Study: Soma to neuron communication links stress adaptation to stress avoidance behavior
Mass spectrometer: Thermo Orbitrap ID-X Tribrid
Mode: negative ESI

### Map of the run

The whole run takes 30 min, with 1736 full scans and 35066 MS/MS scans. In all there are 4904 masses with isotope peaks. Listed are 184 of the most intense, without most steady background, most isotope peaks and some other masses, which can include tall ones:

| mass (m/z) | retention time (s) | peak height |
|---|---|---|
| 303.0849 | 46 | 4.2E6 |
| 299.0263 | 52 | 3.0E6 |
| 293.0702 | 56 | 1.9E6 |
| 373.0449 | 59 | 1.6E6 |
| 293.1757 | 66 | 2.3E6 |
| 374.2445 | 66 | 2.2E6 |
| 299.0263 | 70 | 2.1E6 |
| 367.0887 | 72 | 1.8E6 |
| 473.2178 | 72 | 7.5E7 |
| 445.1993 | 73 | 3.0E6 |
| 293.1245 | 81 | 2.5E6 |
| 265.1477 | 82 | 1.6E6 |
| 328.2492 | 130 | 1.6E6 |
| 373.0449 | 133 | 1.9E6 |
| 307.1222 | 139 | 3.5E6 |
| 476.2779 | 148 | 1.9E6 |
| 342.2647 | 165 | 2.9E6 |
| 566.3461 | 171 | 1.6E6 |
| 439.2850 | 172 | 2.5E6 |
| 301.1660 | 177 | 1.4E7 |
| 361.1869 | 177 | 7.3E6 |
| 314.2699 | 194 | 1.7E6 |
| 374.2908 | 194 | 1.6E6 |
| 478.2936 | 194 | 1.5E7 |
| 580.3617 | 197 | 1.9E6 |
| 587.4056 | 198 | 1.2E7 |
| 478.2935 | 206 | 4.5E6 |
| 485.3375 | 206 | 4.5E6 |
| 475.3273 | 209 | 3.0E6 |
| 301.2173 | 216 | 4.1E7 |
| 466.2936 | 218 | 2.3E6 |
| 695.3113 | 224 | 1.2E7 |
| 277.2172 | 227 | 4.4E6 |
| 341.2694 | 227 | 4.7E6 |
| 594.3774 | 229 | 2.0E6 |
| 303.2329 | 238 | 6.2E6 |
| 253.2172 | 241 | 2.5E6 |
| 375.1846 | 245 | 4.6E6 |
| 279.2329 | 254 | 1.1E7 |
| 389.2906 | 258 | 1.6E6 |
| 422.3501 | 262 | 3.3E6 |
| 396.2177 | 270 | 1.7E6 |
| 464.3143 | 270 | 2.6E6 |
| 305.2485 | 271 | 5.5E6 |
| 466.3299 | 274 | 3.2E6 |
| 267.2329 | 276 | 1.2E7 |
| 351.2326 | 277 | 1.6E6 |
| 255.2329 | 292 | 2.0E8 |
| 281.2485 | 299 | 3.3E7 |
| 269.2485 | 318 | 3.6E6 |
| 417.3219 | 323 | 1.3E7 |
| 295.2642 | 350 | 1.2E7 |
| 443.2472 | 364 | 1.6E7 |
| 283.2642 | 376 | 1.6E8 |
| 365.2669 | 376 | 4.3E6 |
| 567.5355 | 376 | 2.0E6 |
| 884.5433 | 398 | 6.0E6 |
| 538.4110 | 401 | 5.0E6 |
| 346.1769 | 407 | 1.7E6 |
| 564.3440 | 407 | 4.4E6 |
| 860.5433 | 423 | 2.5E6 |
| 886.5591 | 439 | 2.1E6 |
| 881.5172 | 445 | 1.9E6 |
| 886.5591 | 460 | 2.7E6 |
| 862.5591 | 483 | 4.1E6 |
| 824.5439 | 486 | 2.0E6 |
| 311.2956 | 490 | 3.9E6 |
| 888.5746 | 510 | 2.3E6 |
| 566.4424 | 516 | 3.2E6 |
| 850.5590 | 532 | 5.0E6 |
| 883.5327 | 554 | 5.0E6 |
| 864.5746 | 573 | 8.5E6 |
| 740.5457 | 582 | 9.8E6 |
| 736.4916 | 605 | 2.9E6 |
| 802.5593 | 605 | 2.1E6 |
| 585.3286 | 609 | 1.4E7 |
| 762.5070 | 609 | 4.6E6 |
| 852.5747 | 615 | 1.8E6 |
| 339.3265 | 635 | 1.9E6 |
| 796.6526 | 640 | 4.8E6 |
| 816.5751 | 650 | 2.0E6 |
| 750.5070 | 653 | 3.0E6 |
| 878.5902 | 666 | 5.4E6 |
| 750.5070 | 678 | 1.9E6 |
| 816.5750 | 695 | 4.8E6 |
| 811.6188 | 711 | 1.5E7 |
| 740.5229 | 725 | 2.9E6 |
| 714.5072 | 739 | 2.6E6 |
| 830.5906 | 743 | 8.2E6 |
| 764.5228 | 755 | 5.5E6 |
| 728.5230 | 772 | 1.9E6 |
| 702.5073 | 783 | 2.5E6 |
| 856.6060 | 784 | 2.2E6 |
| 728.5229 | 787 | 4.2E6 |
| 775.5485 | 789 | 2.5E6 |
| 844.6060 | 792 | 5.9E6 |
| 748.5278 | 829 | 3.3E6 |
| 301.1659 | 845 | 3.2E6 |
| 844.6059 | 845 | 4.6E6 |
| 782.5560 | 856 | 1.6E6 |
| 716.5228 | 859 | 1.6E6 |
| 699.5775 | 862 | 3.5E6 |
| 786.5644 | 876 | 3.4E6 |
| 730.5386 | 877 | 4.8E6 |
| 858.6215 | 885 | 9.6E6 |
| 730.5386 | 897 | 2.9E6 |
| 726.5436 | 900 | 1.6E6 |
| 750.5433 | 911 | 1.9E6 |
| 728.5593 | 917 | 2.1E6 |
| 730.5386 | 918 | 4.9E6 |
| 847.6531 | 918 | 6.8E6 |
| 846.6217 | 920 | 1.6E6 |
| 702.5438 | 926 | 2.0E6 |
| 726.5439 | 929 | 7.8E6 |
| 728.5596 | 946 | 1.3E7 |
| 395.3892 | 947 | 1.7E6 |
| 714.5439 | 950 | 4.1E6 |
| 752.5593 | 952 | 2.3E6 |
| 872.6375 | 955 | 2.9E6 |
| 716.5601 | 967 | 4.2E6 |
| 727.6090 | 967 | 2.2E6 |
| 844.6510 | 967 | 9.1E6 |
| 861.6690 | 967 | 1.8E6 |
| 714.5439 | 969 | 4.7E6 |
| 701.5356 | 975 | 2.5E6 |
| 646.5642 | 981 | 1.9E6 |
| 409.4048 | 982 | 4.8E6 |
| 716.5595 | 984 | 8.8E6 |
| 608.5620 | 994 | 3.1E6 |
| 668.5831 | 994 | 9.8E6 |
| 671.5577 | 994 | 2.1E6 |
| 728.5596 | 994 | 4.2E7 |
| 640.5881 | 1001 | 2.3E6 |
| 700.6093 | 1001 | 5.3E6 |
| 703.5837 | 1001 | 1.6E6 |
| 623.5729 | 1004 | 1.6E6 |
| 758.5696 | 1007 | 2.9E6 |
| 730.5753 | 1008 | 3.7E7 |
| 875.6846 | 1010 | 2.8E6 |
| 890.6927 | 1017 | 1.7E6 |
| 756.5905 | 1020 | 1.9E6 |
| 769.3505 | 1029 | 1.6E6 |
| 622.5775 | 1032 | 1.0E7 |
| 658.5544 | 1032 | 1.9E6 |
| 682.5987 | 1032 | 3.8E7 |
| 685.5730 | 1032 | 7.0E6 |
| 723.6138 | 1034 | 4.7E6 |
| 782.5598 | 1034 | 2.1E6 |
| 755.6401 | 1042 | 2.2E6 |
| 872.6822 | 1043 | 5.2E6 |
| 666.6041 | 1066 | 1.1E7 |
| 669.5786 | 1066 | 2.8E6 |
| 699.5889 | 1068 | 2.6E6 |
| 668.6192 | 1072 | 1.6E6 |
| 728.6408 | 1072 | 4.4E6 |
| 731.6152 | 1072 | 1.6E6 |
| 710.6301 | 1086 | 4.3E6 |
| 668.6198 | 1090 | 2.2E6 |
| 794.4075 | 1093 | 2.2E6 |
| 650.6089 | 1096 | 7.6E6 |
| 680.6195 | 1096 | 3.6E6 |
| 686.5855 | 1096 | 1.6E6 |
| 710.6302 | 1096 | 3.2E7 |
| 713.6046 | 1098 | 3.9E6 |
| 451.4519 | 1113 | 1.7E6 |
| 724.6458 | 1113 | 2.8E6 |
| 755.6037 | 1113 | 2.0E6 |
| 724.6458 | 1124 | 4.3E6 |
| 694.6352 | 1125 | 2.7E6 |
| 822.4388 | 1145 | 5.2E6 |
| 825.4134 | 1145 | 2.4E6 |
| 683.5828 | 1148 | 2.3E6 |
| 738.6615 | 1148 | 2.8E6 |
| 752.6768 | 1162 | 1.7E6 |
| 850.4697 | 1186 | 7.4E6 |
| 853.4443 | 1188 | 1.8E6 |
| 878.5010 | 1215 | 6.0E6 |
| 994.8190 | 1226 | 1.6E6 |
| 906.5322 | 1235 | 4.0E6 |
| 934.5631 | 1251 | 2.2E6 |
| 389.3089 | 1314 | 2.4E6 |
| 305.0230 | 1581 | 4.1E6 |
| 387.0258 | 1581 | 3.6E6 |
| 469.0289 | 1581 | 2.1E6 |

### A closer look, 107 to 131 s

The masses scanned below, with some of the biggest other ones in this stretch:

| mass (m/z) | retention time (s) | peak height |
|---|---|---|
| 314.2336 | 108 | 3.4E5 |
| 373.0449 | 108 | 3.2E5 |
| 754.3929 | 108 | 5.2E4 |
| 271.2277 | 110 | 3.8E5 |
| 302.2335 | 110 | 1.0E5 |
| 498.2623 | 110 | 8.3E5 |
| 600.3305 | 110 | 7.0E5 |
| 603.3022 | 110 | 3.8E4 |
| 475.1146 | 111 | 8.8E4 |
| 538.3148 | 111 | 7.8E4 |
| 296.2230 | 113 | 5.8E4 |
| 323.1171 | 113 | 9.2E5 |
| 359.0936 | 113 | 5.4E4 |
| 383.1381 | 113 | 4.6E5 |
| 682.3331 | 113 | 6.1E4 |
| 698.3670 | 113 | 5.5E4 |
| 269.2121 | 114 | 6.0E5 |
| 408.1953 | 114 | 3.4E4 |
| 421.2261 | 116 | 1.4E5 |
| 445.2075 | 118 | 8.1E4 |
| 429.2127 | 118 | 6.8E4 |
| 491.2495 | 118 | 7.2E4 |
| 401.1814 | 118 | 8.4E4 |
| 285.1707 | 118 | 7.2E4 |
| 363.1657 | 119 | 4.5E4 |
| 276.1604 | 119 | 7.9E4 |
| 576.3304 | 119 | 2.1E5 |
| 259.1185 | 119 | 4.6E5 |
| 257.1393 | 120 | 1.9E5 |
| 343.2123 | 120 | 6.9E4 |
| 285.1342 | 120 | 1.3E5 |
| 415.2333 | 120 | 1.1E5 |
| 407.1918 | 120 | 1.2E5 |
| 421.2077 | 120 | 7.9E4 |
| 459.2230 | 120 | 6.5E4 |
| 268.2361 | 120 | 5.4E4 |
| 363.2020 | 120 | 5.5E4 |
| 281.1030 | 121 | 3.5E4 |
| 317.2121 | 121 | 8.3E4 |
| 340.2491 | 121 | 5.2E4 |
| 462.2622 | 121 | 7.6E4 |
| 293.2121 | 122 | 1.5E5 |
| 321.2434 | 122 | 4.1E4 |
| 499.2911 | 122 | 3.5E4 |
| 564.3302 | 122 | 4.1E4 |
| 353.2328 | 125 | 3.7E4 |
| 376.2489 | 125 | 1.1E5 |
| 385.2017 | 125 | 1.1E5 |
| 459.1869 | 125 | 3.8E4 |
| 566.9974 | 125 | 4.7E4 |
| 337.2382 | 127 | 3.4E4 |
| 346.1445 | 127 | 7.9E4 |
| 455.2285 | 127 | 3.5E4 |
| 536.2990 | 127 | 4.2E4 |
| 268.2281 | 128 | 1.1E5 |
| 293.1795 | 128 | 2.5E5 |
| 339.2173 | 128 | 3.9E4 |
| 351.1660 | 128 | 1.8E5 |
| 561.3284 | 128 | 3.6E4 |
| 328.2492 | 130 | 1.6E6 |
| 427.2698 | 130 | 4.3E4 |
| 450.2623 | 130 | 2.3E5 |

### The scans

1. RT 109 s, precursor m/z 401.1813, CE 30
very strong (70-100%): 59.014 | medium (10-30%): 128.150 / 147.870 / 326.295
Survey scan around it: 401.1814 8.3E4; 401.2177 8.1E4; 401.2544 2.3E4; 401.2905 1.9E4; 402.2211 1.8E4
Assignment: Tentative composition C19H29O9-. The spectrum may be mixed.
Annotated peaks: 59.014 C2H3O2-

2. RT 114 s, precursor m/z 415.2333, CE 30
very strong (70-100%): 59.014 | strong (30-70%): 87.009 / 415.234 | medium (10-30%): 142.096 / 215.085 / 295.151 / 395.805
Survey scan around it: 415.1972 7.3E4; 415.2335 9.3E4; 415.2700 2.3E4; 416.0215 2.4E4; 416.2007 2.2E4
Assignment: Tentative composition C21H35O8-. The spectrum may be mixed.
Annotated peaks: 59.014 C2H3O2-; 87.009 C3H3O3-; 415.234 C21H35O8- (precursor)

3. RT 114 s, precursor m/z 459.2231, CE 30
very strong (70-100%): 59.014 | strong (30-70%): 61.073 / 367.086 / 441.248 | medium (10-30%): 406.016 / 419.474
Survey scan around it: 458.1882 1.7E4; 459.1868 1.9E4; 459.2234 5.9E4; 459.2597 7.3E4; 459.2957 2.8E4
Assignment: Ion formula C22H35O10-; adduct and structure open. This ion alone may not settle the call. Some main peaks are unassigned, so the spectrum may be mixed. The spectrum may be mixed.

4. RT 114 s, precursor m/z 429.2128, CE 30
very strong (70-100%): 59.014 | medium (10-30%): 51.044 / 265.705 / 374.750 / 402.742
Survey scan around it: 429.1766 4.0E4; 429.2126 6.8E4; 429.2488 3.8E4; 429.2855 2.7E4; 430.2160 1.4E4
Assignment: Tentative composition C21H33O9-. A better scan would help confirm this. The spectrum may be mixed.
Annotated peaks: 59.014 C2H3O2-

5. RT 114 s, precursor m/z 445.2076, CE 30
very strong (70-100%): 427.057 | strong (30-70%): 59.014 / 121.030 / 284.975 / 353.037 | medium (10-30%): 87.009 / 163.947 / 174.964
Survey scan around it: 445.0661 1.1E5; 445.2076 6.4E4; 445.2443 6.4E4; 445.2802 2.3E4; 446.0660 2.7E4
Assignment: Reads as metal adduct ion. The spectrum may be mixed.

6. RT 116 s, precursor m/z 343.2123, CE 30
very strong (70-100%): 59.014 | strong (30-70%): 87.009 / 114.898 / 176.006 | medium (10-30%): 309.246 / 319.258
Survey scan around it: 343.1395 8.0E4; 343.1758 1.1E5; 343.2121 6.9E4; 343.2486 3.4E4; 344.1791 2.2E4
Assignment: Tentative composition C18H31O6-. The spectrum may be mixed.
Annotated peaks: 59.014 C2H3O2-; 87.009 C3H3O3-

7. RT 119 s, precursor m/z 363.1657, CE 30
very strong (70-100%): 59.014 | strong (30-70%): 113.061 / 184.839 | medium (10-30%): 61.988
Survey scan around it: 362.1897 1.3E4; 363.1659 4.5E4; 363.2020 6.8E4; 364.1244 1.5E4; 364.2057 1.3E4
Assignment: Tentative composition C16H27O9-. The spectrum may be mixed.
Annotated peaks: 59.014 C2H3O2-; 113.061 C6H9O2-

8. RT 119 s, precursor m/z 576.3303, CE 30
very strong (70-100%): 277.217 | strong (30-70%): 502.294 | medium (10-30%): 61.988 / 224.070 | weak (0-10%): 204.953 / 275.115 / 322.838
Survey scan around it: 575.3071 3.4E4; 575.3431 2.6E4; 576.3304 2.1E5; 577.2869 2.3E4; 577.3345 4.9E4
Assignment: Tentative composition C28H51NO9P-. A better scan would help confirm this.
Annotated peaks: 224.070 C7H15NO5P-; 277.217 C18H29O2-; 502.294 C25H45NO7P- (loss of C3H6O2)

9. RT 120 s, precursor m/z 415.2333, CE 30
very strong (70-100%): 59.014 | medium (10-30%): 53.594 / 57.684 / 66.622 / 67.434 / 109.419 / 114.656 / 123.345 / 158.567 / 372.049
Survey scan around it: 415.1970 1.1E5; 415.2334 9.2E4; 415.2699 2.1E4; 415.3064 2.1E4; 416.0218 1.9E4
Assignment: Ion formula C21H35O8-; adduct and structure open. A better scan would help confirm this. Some main peaks are unassigned, so the spectrum may be mixed. The spectrum may be mixed.

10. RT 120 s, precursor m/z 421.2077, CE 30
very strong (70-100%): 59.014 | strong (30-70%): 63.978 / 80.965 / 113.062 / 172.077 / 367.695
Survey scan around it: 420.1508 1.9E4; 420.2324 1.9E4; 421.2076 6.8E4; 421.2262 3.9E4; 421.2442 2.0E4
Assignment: Tentative composition C19H33O10-. A better scan would help confirm this. Some main peaks are unassigned, so the spectrum may be mixed. The spectrum may be mixed.

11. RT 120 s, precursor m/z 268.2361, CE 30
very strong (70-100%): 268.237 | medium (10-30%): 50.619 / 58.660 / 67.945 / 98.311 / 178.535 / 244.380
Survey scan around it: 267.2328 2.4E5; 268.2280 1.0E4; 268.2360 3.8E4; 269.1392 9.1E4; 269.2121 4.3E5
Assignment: Tentative composition C17H31O2-. What was isolated is the M+1 isotope of that ion.

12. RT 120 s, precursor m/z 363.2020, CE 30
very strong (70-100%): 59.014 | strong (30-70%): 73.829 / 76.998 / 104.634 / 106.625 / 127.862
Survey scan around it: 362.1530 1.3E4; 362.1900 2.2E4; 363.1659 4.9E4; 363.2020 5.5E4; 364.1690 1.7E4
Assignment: Ion formula C17H31O8-; adduct and structure open. Some main peaks are unassigned, so the spectrum may be mixed. The spectrum may be mixed.

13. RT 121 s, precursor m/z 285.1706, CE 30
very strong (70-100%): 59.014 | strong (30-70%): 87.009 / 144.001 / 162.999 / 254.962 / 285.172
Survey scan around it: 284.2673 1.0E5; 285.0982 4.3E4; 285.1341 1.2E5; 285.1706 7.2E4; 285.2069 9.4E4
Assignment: Tentative composition C15H25O5-. The spectrum may be mixed.
Annotated peaks: 59.014 C2H3O2-; 87.009 C3H3O3-; 285.172 C15H25O5- (precursor)

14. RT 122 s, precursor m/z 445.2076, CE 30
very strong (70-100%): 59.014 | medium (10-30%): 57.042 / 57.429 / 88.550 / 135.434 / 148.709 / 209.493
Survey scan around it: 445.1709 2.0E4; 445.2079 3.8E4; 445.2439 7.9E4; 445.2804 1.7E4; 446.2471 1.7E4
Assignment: Tentative composition C21H33O10-. This ion alone may not settle the call. Some main peaks are unassigned, so the spectrum may be mixed. The spectrum may be mixed.

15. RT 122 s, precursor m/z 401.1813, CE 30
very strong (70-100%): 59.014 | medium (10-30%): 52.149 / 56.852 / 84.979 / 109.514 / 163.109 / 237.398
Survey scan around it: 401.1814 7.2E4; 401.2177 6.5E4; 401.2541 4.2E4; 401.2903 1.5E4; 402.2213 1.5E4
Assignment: Tentative composition C19H29O9-. Some main peaks are unassigned, so the spectrum may be mixed. The spectrum may be mixed.

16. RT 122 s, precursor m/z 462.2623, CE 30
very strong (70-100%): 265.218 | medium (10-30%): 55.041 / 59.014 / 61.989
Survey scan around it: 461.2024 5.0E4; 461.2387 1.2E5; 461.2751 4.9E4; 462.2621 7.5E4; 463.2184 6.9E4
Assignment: Tentative composition C22H41NO7P-. The spectrum may be mixed.
Annotated peaks: 59.014 C2H3O2-; 265.218 C17H29O2-

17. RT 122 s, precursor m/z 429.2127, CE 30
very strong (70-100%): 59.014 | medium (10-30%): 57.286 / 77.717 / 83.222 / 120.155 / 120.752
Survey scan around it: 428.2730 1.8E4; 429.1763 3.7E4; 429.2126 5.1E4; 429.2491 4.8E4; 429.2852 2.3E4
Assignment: Tentative composition C21H33O9-. A better scan would help confirm this. Some main peaks are unassigned, so the spectrum may be mixed. The spectrum may be mixed.

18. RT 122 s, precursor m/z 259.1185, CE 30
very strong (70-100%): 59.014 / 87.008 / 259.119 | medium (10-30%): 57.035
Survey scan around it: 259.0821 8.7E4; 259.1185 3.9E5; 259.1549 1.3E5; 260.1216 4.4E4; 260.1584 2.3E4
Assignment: Ion formula C12H19O6-; adduct and structure open.
Annotated peaks: 57.035 C3H5O-; 59.014 C2H3O2-; 87.008 C3H3O3-; 259.119 C12H19O6- (precursor)

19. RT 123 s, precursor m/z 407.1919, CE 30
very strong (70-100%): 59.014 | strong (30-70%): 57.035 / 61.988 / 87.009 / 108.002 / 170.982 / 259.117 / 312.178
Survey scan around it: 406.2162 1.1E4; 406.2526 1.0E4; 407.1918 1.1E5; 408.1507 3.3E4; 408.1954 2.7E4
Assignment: Tentative composition C18H31O10-.
Annotated peaks: 57.035 C3H5O-; 59.014 C2H3O2-; 87.009 C3H3O3-

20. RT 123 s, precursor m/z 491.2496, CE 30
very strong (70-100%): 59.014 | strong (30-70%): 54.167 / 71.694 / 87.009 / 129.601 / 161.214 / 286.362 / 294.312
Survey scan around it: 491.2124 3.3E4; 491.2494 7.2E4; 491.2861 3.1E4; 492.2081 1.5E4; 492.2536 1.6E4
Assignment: Ion formula C23H39O11-; adduct and structure open. This ion alone may not settle the call. Some main peaks are unassigned, so the spectrum may be mixed. The spectrum may be mixed.

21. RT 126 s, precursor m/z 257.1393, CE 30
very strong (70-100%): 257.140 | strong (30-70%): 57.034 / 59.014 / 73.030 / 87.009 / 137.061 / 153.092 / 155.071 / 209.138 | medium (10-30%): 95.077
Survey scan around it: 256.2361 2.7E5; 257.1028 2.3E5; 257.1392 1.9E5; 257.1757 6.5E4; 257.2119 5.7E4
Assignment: Ion formula C13H21O5-; adduct and structure open.
Annotated peaks: 57.034 C3H5O-; 59.014 C2H3O2-; 73.030 C3H5O2-; 87.009 C3H3O3-; 137.061 C8H9O2-; 153.092 C9H13O2-; 155.071 C8H11O3-; 257.140 C13H21O5- (precursor)

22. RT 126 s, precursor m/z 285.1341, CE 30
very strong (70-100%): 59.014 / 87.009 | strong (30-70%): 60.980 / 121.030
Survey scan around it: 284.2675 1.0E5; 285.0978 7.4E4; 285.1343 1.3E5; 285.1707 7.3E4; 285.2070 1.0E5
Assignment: Ion formula C14H21O6-; adduct and structure open.
Annotated peaks: 59.014 C2H3O2-; 87.009 C3H3O3-; 121.030 C7H5O2-

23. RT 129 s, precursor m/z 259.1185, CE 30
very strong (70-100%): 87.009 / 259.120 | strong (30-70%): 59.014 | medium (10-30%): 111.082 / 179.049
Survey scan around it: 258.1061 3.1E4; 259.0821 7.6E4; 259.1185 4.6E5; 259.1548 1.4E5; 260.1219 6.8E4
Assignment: Likely formula C12H20O6 ([M-H]-, ion C12H19O6-).
Annotated peaks: 59.014 C2H3O2-; 87.009 C3H3O3-; 111.082 C7H11O-; 259.120 C12H19O6- (precursor)
Ranked candidates for C12H20O6 [M-H]-: 8-[(2S,4S)-2,4-dihydroxy-3-oxooxolan-2-yl]octanoic acid, O=C(O)CCCCCCCC1(O)OCC(O)C1=O: 0.18; C=C(CC)CCC1OC(C(=O)O)C(O)C(O)C1O: 0.08; 2-heptan-3-yl-1,3-dioxolane-4,5-dicarboxylic acid, CCCCC(CC)C1OC(C(=O)O)C(C(=O)O)O1: 0.05; something else: 0.69

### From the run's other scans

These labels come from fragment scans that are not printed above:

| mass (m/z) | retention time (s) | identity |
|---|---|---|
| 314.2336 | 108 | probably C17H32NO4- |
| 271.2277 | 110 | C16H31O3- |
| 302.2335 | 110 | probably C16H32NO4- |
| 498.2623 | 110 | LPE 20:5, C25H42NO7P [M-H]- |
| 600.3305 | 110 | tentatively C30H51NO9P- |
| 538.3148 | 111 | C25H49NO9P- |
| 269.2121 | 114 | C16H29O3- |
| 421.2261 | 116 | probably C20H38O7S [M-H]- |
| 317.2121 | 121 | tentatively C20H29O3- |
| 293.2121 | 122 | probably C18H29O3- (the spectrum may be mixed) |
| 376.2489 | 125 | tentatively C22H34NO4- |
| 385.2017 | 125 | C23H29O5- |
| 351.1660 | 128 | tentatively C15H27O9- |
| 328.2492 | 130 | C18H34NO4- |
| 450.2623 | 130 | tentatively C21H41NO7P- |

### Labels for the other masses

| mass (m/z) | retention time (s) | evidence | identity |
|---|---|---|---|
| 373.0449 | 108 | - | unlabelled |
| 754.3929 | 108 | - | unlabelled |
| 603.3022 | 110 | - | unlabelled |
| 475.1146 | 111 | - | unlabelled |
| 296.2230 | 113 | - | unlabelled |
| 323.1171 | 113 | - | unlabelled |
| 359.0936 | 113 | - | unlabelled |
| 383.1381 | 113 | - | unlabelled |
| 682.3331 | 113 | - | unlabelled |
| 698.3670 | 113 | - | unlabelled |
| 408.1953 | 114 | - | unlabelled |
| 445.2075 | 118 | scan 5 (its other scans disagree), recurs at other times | probably a metal adduct ion (perhaps background, or a peak's tail) |
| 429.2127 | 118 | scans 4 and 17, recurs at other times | tentatively C21H33O9- (the spectrum may be mixed) (perhaps background, or a peak's tail) |
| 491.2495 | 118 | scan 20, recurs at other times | probably C23H39O11- (the spectrum may be mixed) (perhaps background, or a peak's tail) |
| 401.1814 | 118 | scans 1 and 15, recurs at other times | tentatively C19H29O9- (the spectrum may be mixed) (perhaps background, or a peak's tail) |
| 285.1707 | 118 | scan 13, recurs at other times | tentatively C15H25O5- (the spectrum may be mixed) (perhaps background, or a peak's tail) |
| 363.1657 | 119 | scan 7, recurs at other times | tentatively C16H27O9- (the spectrum may be mixed) (perhaps background, or a peak's tail) |
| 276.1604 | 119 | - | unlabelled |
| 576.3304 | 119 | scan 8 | tentatively C28H51NO9P- |
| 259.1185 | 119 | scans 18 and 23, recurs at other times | probably C12H20O6 [M-H]- (perhaps background, or a peak's tail) |
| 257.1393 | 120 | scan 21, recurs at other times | C13H21O5- (perhaps background, or a peak's tail) |
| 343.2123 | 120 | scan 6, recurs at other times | tentatively C18H31O6- (the spectrum may be mixed) (perhaps background, or a peak's tail) |
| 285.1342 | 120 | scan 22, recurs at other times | C14H21O6- (perhaps background, or a peak's tail) |
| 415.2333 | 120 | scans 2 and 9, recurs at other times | tentatively C21H35O8- (the spectrum may be mixed) (perhaps background, or a peak's tail) |
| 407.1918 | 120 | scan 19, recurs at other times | tentatively C18H31O10- (perhaps background, or a peak's tail) |
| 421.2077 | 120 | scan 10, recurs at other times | tentatively C19H33O10- (the spectrum may be mixed) (perhaps background, or a peak's tail) |
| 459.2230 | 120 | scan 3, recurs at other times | probably C22H35O10- (the spectrum may be mixed) (perhaps background, or a peak's tail) |
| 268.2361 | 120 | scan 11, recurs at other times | perhaps an isotope peak of C17H31O2- (perhaps background, or a peak's tail) |
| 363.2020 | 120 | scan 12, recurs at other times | probably C17H31O8- (the spectrum may be mixed) (perhaps background, or a peak's tail) |
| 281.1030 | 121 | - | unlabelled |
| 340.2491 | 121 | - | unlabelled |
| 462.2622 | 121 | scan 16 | tentatively C22H41NO7P- (the spectrum may be mixed) |
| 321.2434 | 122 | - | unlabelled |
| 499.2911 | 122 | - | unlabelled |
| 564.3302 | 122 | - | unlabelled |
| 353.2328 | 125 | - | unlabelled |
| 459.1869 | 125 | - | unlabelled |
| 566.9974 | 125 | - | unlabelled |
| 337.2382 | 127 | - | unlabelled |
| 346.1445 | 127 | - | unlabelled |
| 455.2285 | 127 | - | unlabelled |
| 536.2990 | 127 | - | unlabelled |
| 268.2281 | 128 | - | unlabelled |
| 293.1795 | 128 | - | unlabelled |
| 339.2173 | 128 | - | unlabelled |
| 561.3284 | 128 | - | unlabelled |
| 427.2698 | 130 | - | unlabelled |